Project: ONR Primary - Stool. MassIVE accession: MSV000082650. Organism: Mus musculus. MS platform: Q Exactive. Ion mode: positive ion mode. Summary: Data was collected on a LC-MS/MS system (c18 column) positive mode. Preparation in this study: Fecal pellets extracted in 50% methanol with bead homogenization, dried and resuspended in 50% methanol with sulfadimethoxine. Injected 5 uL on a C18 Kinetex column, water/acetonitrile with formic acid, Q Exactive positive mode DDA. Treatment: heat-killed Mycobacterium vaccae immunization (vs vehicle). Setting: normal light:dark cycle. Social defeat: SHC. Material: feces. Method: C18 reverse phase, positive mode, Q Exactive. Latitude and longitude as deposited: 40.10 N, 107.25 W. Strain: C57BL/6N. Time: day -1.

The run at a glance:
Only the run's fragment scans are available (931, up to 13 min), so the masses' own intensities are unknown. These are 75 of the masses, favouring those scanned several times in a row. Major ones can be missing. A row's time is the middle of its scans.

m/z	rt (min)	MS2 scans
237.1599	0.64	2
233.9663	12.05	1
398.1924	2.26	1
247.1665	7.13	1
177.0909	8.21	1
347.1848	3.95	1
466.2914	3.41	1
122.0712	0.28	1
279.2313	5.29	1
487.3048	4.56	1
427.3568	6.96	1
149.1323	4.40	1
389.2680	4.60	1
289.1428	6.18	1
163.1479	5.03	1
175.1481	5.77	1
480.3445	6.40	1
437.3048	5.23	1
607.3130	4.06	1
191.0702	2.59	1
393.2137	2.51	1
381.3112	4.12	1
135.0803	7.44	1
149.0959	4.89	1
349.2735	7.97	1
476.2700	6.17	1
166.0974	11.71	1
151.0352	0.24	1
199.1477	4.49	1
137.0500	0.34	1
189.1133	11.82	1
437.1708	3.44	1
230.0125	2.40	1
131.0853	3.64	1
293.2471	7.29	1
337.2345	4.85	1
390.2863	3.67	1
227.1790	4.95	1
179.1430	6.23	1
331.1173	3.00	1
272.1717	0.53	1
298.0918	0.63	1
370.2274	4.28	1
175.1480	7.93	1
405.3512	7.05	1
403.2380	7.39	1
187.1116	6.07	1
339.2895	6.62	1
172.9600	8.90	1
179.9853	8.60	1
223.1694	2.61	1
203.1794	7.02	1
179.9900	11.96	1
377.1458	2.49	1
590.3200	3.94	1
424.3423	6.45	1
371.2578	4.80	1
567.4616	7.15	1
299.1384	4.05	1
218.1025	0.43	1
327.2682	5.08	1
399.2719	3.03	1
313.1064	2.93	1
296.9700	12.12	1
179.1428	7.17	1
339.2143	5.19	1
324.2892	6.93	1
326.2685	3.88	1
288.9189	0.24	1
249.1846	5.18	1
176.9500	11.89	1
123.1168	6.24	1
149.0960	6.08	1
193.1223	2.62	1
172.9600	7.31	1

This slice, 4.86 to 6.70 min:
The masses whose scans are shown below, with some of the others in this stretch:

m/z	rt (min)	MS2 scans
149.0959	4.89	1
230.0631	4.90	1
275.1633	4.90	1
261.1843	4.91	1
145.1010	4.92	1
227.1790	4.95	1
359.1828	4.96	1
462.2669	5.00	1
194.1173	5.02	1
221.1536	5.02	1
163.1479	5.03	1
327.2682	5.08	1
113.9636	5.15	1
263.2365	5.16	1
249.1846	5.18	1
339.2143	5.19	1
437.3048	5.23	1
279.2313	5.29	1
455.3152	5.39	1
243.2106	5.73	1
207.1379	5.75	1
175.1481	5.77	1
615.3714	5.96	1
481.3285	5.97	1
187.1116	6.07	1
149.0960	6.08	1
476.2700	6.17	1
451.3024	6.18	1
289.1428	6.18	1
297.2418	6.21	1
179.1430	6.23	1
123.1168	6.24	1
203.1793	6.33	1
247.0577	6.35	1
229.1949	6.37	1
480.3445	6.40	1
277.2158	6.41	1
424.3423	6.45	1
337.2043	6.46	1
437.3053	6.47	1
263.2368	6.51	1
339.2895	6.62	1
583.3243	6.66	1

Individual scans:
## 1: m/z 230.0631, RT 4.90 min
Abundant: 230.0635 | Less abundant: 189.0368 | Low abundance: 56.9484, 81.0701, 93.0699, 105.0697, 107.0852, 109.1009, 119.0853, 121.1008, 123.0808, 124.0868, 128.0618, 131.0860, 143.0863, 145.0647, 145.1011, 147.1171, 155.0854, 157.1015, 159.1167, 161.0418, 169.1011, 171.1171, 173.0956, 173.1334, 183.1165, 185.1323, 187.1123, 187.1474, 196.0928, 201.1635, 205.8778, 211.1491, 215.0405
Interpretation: Ion formula probably C13H12NOS+. A better scan would help confirm this.

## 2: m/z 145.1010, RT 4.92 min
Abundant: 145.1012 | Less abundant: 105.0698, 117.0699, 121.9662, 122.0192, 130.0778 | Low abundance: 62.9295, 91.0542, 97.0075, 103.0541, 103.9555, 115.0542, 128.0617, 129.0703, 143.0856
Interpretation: The ion is C11H13+.
Structure candidates for C11H14O [M+H-H2O]+, most likely first: 4-methyl-1,2,3,4-tetrahydronaphthalen-1-ol, CC1CCC(O)c2ccccc21, p=4%; 1-methyl-3,4-dihydro-2H-naphthalen-1-ol, CC1(O)CCCc2ccccc21, p=4%; 2,2-dimethyl-1,3-dihydroinden-1-ol, CC1(C)Cc2ccccc2C1O, p=3%; not listed, p=89%
Assigned peaks: 91.0542: C7H7+ (loss of C4H6); 105.0698: C8H9+ (loss of C3H4); 115.0542: C9H7+ (loss of C2H6); 117.0699: C9H9+ (loss of C2H4); 129.0703: C10H9+ (loss of CH4); 130.0778: C10H10+•; 145.1012: C11H13+ (precursor)

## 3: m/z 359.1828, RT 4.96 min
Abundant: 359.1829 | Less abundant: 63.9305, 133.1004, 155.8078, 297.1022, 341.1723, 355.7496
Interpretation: Ion formula probably C19H28NaO5+.

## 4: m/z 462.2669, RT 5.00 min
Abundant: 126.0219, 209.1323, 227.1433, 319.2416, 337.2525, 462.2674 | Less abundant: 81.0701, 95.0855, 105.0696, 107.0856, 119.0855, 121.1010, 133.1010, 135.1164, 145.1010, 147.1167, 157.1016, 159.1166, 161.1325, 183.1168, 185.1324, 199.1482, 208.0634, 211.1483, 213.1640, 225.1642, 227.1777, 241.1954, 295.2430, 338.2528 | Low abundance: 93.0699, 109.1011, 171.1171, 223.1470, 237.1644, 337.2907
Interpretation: Ion formula probably C26H40NO4S+.
Assigned peaks: 81.0701: C6H9+; 93.0699: C7H9+; 95.0855: C7H11+; 105.0696: C8H9+; 107.0856: C8H11+; 109.1011: C8H13+; 119.0855: C9H11+; 121.1010: C9H13+; 126.0219: C2H8NO3S+; 133.1010: C10H13+; 135.1164: C10H15+; 145.1010: C11H13+; 147.1167: C11H15+; 157.1016: C12H13+; 159.1166: C12H15+; 161.1325: C12H17+; 171.1171: C13H15+; 183.1168: C14H15+; 185.1324: C14H17+; 199.1482: C15H19+; 208.0634: C7H14NO4S+; 209.1323: C16H17+; 211.1483: C16H19+; 213.1640: C16H21+; 225.1642: C17H21+; 227.1433: C16H19O+; 241.1954: C18H25+; 295.2430: C22H31+ (loss of C4H9NO4S); 319.2416: C24H31+; 337.2525: C24H33O+ (loss of C2H7NO3S); 338.2528: C20H36NOS+ (loss of C6H4O3); 462.2674: C26H40NO4S+ (precursor)

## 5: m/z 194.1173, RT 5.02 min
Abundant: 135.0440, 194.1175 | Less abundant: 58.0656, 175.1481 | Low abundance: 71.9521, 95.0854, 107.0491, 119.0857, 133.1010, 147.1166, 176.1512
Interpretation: Tentatively (4-carboxyphenyl)methyl-trimethylazanium, C[N+](C)(C)Cc1ccc(C(=O)O)cc1 (C11H16NO2, [M]+).
Structure candidates for C11H16NO2 [M]+, most likely first: (4-carboxyphenyl)methyl-trimethylazanium, C[N+](C)(C)Cc1ccc(C(=O)O)cc1, p=56%; (3-carboxyphenyl)methyl-trimethylazanium, C[N+](C)(C)Cc1cccc(C(=O)O)c1, p=6%; not listed, p=38%
Assigned peaks: 58.0656: C3H8N+ (loss of C8H8O2); 95.0854: C7H11+ (loss of C4H5NO2); 133.1010: C10H13+ (loss of CH3NO2); 135.0440: C8H7O2+ (loss of C3H9N); 194.1175: C11H16NO2+ (precursor)

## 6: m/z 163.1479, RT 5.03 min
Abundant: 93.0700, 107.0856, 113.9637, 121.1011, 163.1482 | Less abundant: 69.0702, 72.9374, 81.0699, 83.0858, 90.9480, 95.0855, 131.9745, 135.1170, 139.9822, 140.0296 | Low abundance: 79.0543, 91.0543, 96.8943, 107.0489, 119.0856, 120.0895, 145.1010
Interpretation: The ion is C12H19+.
Assigned peaks: 69.0702: C5H9+ (loss of C7H10); 79.0543: C6H7+ (loss of C6H12); 81.0699: C6H9+ (loss of C6H10); 83.0858: C6H11+ (loss of C6H8); 91.0543: C7H7+ (loss of C5H12); 93.0700: C7H9+ (loss of C5H10); 95.0855: C7H11+ (loss of C5H8); 107.0856: C8H11+ (loss of C4H8); 121.1011: C9H13+ (loss of C3H6); 135.1170: C10H15+ (loss of C2H4); 163.1482: C12H19+ (precursor)

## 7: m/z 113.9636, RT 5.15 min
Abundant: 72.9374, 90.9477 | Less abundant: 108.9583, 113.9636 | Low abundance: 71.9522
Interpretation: Reads as iron adduct ion (FeC2H4NO+).

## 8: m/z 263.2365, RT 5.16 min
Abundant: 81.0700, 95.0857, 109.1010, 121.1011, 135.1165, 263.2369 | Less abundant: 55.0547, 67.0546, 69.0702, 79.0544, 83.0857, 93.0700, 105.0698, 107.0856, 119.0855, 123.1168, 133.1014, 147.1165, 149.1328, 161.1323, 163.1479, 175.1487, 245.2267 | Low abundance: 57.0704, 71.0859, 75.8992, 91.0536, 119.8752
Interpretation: The ion is C18H31O+.
Assigned peaks: 55.0547: C4H7+; 57.0704: C4H9+; 67.0546: C5H7+ (loss of C13H24O); 69.0702: C5H9+ (loss of C13H22O); 71.0859: C5H11+ (loss of C13H20O); 79.0544: C6H7+ (loss of C12H24O); 81.0700: C6H9+ (loss of C12H22O); 83.0857: C6H11+ (loss of C12H20O); 91.0536: C7H7+ (loss of C11H24O); 93.0700: C7H9+ (loss of C11H22O); 95.0857: C7H11+ (loss of C11H20O); 105.0698: C8H9+ (loss of C10H22O); 107.0856: C8H11+ (loss of C10H20O); 109.1010: C8H13+ (loss of C10H18O); 119.0855: C9H11+ (loss of C9H20O); 121.1011: C9H13+ (loss of C9H18O); 123.1168: C9H15+ (loss of C9H16O); 133.1014: C10H13+ (loss of C8H18O); 135.1165: C10H15+ (loss of C8H16O); 147.1165: C11H15+ (loss of C7H16O); 149.1328: C11H17+ (loss of C7H14O); 161.1323: C12H17+ (loss of C6H14O); 163.1479: C12H19+ (loss of C6H12O); 175.1487: C13H19+ (loss of C5H12O); 245.2267: C18H29+ (loss of H2O); 263.2369: C18H31O+ (precursor)

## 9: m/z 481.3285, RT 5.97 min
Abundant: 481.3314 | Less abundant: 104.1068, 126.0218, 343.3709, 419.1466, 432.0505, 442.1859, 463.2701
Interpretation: The ion is C29H46NaO4+. This ion alone may not settle the call.

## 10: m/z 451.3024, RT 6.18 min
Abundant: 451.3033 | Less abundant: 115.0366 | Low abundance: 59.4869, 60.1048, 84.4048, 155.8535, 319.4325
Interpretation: The ion is C24H44NaO6+. A better scan would help confirm this.
Structure candidates for C24H44O6 [M+Na]+, most likely first: Triheptanoin, CCCCCCC(=O)OCC(COC(=O)CCCCCC)OC(=O)CCCCCC, p=27%; Sorbitan monooleate, CCCCCCCCC=CCCCCCCCC(=O)OCC(O)C1OCC(O)C1O, p=11%; Stearolac, CCCCCCCCCCCCCCCCCC(=O)OC(C)C(=O)OC(C)C(=O)O, p=4%; not listed, p=58%
Assigned peaks: 115.0366: C3H8NaO3+; 451.3033: C24H44NaO6+ (precursor)

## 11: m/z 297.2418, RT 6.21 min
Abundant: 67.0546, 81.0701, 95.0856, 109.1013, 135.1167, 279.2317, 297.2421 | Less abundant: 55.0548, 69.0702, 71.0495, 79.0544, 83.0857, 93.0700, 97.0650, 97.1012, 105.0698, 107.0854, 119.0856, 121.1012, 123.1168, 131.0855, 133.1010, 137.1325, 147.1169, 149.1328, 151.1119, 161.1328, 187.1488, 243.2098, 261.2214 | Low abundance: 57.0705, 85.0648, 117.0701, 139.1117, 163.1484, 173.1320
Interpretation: A weak lead: FA 18:1;O2, C18H34O4, [M+H-H2O]+.
Assigned peaks: 55.0548: C4H7+; 57.0705: C4H9+; 67.0546: C5H7+; 69.0702: C5H9+; 71.0495: C4H7O+; 79.0544: C6H7+; 81.0701: C6H9+; 83.0857: C6H11+; 85.0648: C5H9O+; 93.0700: C7H9+; 95.0856: C7H11+; 97.0650: C6H9O+; 97.1012: C7H13+; 105.0698: C8H9+; 107.0854: C8H11+ (loss of C10H22O3); 109.1013: C8H13+ (loss of C10H20O3); 119.0856: C9H11+; 121.1012: C9H13+ (loss of C9H20O3); 123.1168: C9H15+ (loss of C9H18O3); 131.0855: C10H11+; 133.1010: C10H13+; 135.1167: C10H15+ (loss of C8H18O3); 137.1325: C10H17+ (loss of C8H16O3); 147.1169: C11H15+; 149.1328: C11H17+ (loss of C7H16O3); 151.1119: C10H15O+ (loss of C8H18O2); 161.1328: C12H17+; 163.1484: C12H19+ (loss of C6H14O3); 243.2098: C18H27+ (loss of 3 H2O); 261.2214: C18H29O+ (loss of 2 H2O); 279.2317: C18H31O2+ (loss of H2O); 297.2421: C18H33O3+ (precursor)

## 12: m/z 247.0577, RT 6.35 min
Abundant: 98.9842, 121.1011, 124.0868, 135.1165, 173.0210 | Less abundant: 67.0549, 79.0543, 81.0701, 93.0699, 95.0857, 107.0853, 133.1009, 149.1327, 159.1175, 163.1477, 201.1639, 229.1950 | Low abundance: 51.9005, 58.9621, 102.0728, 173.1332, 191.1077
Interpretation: Likely formula C6H15O8P ([M+H]+, ion C6H16O8P+).

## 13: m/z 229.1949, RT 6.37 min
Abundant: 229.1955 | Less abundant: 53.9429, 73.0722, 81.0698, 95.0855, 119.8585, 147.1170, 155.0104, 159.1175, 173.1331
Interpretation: Ion formula probably C17H25+.
Assigned peaks: 81.0698: C6H9+ (loss of C11H16); 95.0855: C7H11+ (loss of C10H14); 147.1170: C11H15+ (loss of C6H10); 159.1175: C12H15+ (loss of C5H10); 173.1331: C13H17+ (loss of C4H8); 229.1955: C17H25+ (precursor)

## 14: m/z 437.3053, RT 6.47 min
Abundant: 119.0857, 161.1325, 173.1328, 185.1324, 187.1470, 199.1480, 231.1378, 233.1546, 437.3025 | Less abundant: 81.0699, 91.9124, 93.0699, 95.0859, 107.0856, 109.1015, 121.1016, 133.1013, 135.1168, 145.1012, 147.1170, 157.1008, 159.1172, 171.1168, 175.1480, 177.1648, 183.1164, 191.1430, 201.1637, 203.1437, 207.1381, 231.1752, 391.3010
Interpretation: Neutral losses: CH2O2 to 391.3010. By mass alone: 173.1328 C13H17+, 171.1168 C13H15+, 161.1325 C12H17+, 159.1172 C12H15+, 157.1008 C12H13+, 147.1170 C11H15+, 145.1012 C11H13+, 135.1168 C10H15+, 133.1013 C10H13+, 121.1016 C9H13+, 119.0857 C9H11+, 109.1015 C8H13+, 107.0856 C8H11+, 95.0859 C7H11+, 93.0699 C7H9+, 81.0699 C6H9+. Formula: undetermined. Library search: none.

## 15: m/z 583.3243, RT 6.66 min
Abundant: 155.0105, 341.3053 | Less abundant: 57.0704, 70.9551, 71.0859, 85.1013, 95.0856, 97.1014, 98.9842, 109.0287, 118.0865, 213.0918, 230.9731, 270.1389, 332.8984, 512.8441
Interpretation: Likely the lipid LPI 18:0 (C27H53O12P, [M+H-H2O]+).
Assigned peaks: 57.0704: C4H9+; 71.0859: C5H11+; 85.1013: C6H13+; 95.0856: C7H11+; 97.1014: C7H13+; 98.9842: H4O4P+; 109.0287: C6H5O2+; 155.0105: C3H8O5P+; 213.0918: C14H13O2+; 341.3053: C21H41O3+

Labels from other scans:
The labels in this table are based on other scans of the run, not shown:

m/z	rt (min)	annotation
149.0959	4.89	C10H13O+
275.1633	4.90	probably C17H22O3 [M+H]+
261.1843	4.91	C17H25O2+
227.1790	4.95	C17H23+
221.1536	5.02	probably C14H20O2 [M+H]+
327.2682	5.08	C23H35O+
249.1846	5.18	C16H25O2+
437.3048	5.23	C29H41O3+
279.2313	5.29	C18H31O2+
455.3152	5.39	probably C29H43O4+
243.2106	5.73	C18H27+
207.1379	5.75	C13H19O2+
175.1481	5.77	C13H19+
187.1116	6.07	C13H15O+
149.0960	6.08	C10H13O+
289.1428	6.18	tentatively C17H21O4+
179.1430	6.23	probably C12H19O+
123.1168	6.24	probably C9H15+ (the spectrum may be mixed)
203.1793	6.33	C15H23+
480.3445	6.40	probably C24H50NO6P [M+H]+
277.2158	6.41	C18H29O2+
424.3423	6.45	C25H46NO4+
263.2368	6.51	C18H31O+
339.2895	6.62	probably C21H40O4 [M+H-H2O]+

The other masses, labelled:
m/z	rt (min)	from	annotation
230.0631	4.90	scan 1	tentatively C13H12NOS+
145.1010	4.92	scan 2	C11H13+
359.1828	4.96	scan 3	tentatively C19H28NaO5+
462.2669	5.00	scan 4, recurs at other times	tentatively C26H40NO4S+ (perhaps background, or a peak's tail)
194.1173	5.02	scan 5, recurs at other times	tentatively (4-carboxyphenyl)methyl-trimethylazanium, C11H16NO2 [M]+, usually a lab contaminant (perhaps background, or a peak's tail)
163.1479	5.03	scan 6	C12H19+
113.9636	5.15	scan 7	probably an iron adduct ion
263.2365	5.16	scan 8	C18H31O+
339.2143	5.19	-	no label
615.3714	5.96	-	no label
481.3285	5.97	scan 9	probably C29H46NaO4+
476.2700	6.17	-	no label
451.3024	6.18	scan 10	probably C24H44NaO6+
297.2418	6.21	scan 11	tentatively FA 18:1;O2, C18H34O4 [M+H-H2O]+
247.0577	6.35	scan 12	probably C6H15O8P [M+H]+
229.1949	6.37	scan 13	tentatively C17H25+
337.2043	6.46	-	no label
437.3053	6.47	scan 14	no label
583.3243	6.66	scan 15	likely LPI 18:0, C27H53O12P [M+H-H2O]+